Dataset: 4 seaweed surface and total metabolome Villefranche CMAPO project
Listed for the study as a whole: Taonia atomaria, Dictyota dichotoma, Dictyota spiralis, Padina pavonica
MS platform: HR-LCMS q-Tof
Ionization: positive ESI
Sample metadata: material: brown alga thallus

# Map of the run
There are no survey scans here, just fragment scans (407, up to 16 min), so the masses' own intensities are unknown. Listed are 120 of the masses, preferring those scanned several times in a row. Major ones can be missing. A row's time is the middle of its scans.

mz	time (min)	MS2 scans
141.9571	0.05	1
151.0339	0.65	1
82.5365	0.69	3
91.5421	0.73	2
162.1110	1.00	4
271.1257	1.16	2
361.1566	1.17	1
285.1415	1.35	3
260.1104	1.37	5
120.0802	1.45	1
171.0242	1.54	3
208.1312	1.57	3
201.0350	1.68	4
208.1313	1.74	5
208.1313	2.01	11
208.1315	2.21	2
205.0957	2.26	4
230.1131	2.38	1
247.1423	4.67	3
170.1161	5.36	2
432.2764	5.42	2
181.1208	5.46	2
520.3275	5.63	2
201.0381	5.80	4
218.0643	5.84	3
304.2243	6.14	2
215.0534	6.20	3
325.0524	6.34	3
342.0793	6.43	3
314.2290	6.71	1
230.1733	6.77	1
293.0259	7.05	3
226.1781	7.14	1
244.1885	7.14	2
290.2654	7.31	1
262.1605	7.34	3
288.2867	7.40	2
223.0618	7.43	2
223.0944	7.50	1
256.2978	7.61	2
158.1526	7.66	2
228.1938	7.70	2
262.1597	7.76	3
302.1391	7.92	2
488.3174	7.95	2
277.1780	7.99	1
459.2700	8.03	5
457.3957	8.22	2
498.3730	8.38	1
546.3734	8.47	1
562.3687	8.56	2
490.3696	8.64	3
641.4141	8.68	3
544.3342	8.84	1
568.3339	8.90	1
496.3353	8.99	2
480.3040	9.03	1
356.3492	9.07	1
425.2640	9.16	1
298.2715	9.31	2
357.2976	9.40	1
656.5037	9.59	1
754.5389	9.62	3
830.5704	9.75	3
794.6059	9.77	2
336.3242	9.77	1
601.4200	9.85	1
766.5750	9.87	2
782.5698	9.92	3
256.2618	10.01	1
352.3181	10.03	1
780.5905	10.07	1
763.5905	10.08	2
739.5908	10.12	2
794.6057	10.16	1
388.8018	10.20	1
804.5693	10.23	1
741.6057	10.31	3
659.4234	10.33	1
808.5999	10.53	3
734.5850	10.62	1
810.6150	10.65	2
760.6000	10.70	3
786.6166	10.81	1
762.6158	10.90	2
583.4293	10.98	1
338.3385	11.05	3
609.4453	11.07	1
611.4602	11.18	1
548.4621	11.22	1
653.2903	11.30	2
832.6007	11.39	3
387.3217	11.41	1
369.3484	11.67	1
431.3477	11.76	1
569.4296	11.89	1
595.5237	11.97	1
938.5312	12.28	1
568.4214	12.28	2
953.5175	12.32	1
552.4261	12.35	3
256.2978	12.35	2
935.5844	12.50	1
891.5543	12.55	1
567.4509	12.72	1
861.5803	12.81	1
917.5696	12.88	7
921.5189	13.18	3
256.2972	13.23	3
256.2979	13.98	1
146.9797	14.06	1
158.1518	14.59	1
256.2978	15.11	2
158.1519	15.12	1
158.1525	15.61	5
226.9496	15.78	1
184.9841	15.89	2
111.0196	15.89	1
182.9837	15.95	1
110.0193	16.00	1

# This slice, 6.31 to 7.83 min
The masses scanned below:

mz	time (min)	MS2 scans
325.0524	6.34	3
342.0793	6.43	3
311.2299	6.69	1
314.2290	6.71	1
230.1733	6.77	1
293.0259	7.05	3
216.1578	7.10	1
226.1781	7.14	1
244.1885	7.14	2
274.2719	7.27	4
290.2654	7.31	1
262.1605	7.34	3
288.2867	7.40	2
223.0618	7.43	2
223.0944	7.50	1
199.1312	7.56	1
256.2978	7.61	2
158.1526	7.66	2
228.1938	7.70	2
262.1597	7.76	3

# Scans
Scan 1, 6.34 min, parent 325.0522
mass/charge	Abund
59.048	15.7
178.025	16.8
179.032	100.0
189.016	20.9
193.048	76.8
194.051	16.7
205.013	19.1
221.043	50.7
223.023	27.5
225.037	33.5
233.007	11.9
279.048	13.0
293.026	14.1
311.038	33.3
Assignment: Likely formula C14H12O9 ([M+H]+, ion C14H13O9+). (p = 0.91)

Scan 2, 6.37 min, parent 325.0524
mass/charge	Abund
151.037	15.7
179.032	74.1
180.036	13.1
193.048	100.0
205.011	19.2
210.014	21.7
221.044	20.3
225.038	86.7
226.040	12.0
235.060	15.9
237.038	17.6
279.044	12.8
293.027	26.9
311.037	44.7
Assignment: Fragment formulas: 225.038 C10H9O6+, 193.048 C10H9O4+. Likely formula C14H12O9 ([M+H]+, ion C14H13O9+). (p = 0.90)

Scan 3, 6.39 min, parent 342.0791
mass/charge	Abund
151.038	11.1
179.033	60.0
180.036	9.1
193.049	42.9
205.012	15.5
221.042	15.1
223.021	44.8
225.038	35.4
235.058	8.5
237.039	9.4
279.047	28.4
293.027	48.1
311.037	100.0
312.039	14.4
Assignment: Likely formula C14H12O9 ([M+NH4]+, ion C14H16NO9+). (p = 0.96)

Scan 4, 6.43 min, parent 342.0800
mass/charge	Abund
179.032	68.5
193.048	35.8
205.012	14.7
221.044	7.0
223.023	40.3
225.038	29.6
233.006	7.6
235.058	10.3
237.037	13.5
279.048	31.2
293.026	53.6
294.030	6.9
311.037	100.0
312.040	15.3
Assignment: Likely formula C14H12O9 ([M+NH4]+, ion C14H16NO9+). (p = 0.96)

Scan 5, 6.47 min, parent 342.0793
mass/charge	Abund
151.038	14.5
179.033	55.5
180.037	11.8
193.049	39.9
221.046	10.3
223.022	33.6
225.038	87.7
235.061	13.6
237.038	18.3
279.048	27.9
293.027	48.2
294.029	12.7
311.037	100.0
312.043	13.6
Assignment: Likely formula C14H12O9 ([M+NH4]+, ion C14H16NO9+). (p = 0.94)

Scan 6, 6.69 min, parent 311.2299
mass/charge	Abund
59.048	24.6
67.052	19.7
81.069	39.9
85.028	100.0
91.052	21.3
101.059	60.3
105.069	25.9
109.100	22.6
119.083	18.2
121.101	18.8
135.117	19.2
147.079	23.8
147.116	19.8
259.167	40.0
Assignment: Low-mass fragments fit 109.100 C8H13+, 105.069 C8H9+, 85.028 C4H5O2+, 81.069 C6H9+, 59.048 C3H7O+. Formula candidates: C17H31N2O3+ 0.30. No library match.

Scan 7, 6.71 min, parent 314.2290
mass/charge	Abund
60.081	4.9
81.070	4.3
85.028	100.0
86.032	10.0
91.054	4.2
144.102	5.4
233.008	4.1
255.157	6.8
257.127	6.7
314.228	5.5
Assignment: Peaks explained: 255.157 C14H23O4+, 144.102 C7H14NO2+, 85.028 C4H5O2+, 60.081 C3H10N+. [M+H]+ of CAR 10:1, C17H31NO4 (rule-based lipid annotation).

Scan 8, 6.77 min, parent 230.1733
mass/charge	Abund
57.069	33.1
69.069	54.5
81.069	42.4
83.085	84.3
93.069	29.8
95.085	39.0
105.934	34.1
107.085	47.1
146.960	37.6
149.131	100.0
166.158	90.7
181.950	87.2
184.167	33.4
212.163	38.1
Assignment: Fragment formulas: 166.158 C11H20N+, 149.131 C11H17+, 83.085 C6H11+. Ion formula C12H24NO3+; adduct and structure open. (p = 1.00)

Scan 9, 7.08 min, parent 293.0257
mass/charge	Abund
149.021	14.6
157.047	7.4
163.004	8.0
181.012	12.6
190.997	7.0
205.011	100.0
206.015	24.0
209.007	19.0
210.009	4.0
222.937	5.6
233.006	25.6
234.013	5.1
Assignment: Neutral losses: C2H4O2 to 233.006. Ion formula probably C13H9O8+. (p = 0.60)

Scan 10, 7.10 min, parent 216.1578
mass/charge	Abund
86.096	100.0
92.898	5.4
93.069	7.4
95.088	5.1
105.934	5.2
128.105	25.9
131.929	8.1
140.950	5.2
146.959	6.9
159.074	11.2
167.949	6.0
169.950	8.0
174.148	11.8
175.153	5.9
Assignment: Neutral losses: C2H2O to 174.148. [M+H]+ of C11H21NO3; best candidate, uncertain: Ethyl 3-(N-butylacetamido)propionate, CCCCN(CCC(=O)OCC)C(C)=O. (p = 0.56).
Candidates for C11H21NO3 [M+H]+, with the chance of each:
  Ethyl 3-(N-butylacetamido)propionate, CCCCN(CCC(=O)OCC)C(C)=O: 0.56
  other: 0.44

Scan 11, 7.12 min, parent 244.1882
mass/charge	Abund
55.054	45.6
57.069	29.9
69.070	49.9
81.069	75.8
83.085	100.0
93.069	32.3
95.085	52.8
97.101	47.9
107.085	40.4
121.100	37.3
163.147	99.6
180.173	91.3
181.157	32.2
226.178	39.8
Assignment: Assigned product ions: 180.173 C12H22N+, 163.147 C12H19+, 95.085 C7H11+, 83.085 C6H11+, 81.069 C6H9+, 69.070 C5H9+. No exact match. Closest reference: Brassylic acid, O=C(O)CCCCCCCCCCCC(=O)O ([M+H]+ 245.1747), shifted by -0.9840 (+HN -O). 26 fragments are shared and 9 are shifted. So [M+H]+ of C13H25NO3. Likely change: O replaced by NH (such as acid to amide). The link is tentative.

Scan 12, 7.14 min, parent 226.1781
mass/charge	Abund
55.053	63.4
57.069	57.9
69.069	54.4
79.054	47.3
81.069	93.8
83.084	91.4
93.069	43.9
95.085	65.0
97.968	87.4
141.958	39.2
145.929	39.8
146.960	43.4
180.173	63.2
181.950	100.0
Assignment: Neutral losses: CH2O2 to 180.173. Ion formula probably C13H24NO2+. This scan alone may not settle the call. Some main peaks are unassigned, so the spectrum may be mixed.

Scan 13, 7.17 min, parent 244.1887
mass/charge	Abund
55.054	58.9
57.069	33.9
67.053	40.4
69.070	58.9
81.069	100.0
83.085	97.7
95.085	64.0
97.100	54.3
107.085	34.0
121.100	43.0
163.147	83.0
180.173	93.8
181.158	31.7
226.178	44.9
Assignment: Level 3: related to the [M+H]+ ion of Brassylic acid, O=C(O)CCCCCCCCCCCC(=O)O, with +HN -O (-0.9840 Da). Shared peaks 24, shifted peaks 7. Likely C13H25NO3, observed as [M+H]+. Most simply O replaced by NH (such as acid to amide), position undetermined. Treat the relationship as a lead only.

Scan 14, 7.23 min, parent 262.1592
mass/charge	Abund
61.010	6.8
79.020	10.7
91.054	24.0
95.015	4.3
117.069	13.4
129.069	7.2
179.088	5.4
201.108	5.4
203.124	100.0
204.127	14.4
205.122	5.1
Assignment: Low-mass fragments fit 129.069 C10H9+, 117.069 C9H9+, 91.054 C7H7+. Possible markers: 91.054 (benzyl or tropylium). No confident formula. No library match.

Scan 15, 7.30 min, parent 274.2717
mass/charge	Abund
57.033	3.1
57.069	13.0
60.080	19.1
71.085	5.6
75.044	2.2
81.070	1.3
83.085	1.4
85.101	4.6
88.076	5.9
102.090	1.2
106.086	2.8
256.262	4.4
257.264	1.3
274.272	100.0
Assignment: Ion formula C16H36NO2+; adduct and structure open. (p = 1.00)

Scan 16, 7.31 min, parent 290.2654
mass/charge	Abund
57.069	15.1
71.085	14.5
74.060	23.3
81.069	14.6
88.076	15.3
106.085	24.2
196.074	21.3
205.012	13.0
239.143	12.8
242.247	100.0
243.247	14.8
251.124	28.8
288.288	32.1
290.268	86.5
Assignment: Low-mass fragments fit 88.076 C4H10NO+, 81.069 C6H9+, 74.060 C3H8NO+, 71.085 C5H11+, 57.069 C4H9+. No confident formula. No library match.

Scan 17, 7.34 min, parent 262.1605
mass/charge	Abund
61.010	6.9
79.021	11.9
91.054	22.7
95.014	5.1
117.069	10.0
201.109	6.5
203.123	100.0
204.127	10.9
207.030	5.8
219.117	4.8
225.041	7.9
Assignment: Low-mass fragments fit 117.069 C9H9+, 91.054 C7H7+. Possible markers: 91.054 (benzyl or tropylium). No confident formula. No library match.

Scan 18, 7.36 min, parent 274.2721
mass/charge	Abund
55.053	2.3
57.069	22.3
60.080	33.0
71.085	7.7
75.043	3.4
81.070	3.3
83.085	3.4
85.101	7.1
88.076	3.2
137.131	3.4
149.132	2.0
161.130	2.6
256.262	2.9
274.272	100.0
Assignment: Assigned product ions: 60.080 C3H10N+, 57.069 C4H9+. Ion formula C16H36NO2+; adduct and structure open. (p = 1.00)

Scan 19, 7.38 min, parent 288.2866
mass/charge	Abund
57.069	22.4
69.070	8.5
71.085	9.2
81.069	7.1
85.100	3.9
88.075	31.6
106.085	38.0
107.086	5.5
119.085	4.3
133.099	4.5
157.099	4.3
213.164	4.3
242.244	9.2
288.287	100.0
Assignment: Fragment formulas: 71.085 C5H11+, 57.069 C4H9+. Ion formula C17H38NO2+; adduct and structure open. (p = 0.96)

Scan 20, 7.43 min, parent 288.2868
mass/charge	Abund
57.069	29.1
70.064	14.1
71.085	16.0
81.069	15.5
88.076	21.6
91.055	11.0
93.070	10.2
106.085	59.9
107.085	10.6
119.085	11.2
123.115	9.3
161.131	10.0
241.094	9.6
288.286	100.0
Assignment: Ion formula C17H38NO2+; adduct and structure open. (p = 0.98)

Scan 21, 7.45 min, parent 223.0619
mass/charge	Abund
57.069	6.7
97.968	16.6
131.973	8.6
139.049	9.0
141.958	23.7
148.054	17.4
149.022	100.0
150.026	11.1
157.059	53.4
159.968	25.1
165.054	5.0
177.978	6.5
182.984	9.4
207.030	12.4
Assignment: Low-mass fragments fit 57.069 C4H9+. No confident formula. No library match.

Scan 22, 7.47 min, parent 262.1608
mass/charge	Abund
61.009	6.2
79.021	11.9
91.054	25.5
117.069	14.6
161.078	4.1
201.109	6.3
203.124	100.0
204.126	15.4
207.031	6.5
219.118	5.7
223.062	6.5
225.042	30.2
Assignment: Low-mass fragments fit 117.069 C9H9+, 91.054 C7H7+. Possible markers: 91.054 (benzyl or tropylium). No confident formula. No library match.

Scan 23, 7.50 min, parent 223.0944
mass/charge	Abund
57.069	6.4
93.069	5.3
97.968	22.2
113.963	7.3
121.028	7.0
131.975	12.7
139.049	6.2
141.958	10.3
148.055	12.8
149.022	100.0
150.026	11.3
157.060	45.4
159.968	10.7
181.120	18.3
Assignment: [M+H]+ of C12H14O4; best candidate, uncertain: Diethyl phthalate, CCOC(=O)c1ccccc1C(=O)OCC. Some main peaks are unassigned, so the spectrum may be mixed.

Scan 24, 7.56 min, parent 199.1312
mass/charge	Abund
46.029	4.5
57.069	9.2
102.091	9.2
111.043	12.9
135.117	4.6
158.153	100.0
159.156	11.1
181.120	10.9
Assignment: Ion formula probably C11H19O3+. This spectrum alone may not be enough to confirm it. Some main peaks are unassigned, so the spectrum may be mixed.

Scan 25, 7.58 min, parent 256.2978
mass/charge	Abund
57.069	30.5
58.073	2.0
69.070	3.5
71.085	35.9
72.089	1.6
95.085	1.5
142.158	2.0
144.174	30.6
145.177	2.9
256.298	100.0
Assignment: Ion formula C17H38N+; adduct and structure open. (p = 1.00)

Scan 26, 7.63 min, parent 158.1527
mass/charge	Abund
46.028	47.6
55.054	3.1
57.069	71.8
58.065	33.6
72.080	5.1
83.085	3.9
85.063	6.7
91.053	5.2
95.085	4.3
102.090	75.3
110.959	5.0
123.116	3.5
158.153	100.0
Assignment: Likely formula C9H19NO ([M+H]+, ion C9H20NO+). (p = 0.96)

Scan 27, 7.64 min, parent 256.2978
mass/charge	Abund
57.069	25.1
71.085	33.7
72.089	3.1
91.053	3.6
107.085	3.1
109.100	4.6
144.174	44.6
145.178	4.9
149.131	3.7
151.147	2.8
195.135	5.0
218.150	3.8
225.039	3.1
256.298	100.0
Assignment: Fragments: 144.174 C9H22N+, 71.085 C5H11+, 57.069 C4H9+. Ion formula probably C17H38N+. (p = 0.80)

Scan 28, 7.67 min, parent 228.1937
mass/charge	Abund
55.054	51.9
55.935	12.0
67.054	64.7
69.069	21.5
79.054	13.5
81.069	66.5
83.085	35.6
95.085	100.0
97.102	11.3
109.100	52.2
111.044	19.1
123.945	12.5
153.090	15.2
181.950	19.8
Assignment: Ion formula C13H26NO2+; adduct and structure open. (p = 0.99)

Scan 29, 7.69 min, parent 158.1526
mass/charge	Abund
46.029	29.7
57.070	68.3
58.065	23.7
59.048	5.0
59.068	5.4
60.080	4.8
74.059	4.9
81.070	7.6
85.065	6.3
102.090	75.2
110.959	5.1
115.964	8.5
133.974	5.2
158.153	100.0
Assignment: Likely formula C9H19NO ([M+H]+, ion C9H20NO+). (p = 0.93)

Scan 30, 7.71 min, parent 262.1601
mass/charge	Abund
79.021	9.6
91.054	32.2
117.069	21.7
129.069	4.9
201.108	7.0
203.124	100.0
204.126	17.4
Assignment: Low-mass fragments fit 117.069 C9H9+, 91.054 C7H7+. Possible markers: 91.054 (benzyl or tropylium). No confident formula. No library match.

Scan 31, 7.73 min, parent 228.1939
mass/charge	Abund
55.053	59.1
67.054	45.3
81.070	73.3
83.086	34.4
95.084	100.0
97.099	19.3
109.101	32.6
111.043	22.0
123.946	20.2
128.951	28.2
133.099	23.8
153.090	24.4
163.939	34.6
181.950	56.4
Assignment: Fragment formulas: 109.101 C8H13+, 95.084 C7H11+, 83.086 C6H11+, 81.070 C6H9+, 67.054 C5H7+, 55.053 C4H7+. Ion formula C13H26NO2+; adduct and structure open. Some main peaks are unassigned, so the spectrum may be mixed.

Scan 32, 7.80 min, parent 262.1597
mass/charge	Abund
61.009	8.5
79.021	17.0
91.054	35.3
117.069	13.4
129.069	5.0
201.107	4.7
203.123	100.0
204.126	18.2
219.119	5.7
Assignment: Low-mass fragments fit 117.069 C9H9+, 91.054 C7H7+. Possible markers: 91.054 (benzyl or tropylium). No confident formula. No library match.

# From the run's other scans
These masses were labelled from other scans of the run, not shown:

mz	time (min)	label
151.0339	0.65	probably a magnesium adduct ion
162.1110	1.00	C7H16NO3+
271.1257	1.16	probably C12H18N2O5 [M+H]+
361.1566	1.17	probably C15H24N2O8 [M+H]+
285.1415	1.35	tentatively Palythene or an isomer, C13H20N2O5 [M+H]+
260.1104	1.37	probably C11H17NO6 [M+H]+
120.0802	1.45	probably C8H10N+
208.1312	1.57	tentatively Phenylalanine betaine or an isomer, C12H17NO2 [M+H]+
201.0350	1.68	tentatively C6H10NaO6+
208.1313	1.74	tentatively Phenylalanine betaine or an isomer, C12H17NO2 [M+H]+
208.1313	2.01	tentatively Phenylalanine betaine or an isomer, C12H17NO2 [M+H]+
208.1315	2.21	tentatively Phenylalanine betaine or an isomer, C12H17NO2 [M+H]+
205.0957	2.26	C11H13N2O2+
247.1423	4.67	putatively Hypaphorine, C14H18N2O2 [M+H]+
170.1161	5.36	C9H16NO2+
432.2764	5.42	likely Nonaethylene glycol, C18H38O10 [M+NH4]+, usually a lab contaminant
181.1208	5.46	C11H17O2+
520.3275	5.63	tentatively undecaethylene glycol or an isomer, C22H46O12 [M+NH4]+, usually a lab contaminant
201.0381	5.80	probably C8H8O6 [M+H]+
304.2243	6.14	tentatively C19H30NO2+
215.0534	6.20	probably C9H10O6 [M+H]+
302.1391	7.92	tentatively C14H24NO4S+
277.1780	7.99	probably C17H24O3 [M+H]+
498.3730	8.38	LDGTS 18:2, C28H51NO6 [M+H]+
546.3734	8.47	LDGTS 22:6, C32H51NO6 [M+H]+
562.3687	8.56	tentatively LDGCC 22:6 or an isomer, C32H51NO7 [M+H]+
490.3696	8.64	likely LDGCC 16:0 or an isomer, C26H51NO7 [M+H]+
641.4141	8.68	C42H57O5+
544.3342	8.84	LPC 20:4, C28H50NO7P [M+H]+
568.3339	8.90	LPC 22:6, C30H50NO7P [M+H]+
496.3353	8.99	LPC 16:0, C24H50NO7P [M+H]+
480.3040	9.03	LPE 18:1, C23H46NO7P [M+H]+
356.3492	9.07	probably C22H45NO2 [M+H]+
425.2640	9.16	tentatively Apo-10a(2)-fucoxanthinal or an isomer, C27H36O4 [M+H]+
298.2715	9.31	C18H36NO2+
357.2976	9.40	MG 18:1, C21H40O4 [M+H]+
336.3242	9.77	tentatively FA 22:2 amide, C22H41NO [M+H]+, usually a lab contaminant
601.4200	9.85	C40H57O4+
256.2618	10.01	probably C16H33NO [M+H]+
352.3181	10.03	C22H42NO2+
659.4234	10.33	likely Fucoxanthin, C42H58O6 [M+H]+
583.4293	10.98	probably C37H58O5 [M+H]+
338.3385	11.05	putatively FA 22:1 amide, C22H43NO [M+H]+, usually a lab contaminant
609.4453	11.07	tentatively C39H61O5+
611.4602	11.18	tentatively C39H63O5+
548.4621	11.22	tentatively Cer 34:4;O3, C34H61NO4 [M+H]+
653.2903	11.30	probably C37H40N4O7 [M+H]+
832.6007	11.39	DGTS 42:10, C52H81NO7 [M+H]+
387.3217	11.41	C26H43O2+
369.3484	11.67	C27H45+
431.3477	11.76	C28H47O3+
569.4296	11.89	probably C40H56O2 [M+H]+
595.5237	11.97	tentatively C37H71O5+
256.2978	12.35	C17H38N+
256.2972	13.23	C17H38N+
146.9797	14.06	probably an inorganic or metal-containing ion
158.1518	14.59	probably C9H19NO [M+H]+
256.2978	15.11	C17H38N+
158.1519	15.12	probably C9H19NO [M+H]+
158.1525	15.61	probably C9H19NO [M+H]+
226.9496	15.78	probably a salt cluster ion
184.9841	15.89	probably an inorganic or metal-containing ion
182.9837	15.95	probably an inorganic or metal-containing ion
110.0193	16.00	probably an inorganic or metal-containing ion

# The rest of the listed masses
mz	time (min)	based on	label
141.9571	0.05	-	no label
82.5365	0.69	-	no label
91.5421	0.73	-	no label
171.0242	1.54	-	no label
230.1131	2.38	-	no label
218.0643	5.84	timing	probably [M+NH4]+ of the molecule that gives 201.0381 (C8H8O6)
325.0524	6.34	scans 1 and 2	probably C14H12O9 [M+H]+
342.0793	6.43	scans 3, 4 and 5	probably C14H12O9 [M+NH4]+
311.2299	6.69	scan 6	no label
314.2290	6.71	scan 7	CAR 10:1, C17H31NO4 [M+H]+
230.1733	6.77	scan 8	C12H24NO3+
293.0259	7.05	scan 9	tentatively C13H9O8+
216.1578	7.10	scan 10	tentatively Ethyl 3-(N-butylacetamido)propionate, C11H21NO3 [M+H]+
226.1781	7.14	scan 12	tentatively C13H24NO2+ (the spectrum may be mixed)
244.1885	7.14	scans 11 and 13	probably C13H25NO3 [M+H]+
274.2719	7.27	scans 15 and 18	C16H36NO2+
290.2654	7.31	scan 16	no label
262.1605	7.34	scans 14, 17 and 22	no label
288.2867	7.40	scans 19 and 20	C17H38NO2+
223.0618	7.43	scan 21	no label
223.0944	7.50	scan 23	tentatively Diethyl phthalate, C12H14O4 [M+H]+ (the spectrum may be mixed), usually a lab contaminant
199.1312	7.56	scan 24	tentatively C11H19O3+ (the spectrum may be mixed)
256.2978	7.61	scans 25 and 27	C17H38N+
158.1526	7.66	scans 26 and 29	probably C9H19NO [M+H]+
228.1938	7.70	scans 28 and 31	C13H26NO2+
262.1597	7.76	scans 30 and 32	no label
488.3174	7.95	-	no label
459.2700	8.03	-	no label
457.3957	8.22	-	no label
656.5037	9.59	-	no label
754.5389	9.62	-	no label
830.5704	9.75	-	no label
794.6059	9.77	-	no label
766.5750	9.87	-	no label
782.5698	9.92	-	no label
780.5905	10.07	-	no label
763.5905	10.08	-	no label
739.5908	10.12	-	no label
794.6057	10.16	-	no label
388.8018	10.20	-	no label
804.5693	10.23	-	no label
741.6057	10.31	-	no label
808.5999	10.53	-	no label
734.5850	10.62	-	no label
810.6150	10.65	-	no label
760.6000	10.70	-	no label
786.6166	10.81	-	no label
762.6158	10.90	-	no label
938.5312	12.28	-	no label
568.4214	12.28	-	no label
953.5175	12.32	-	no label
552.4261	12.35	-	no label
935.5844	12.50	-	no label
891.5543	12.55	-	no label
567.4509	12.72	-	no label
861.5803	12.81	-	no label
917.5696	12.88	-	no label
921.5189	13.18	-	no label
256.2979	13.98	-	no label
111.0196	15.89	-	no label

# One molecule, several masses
- At 5.80 min, 2 masses probably come from one molecule, C8H8O6: 201.0381 [M+H]+ and 218.0643 [M+NH4]+.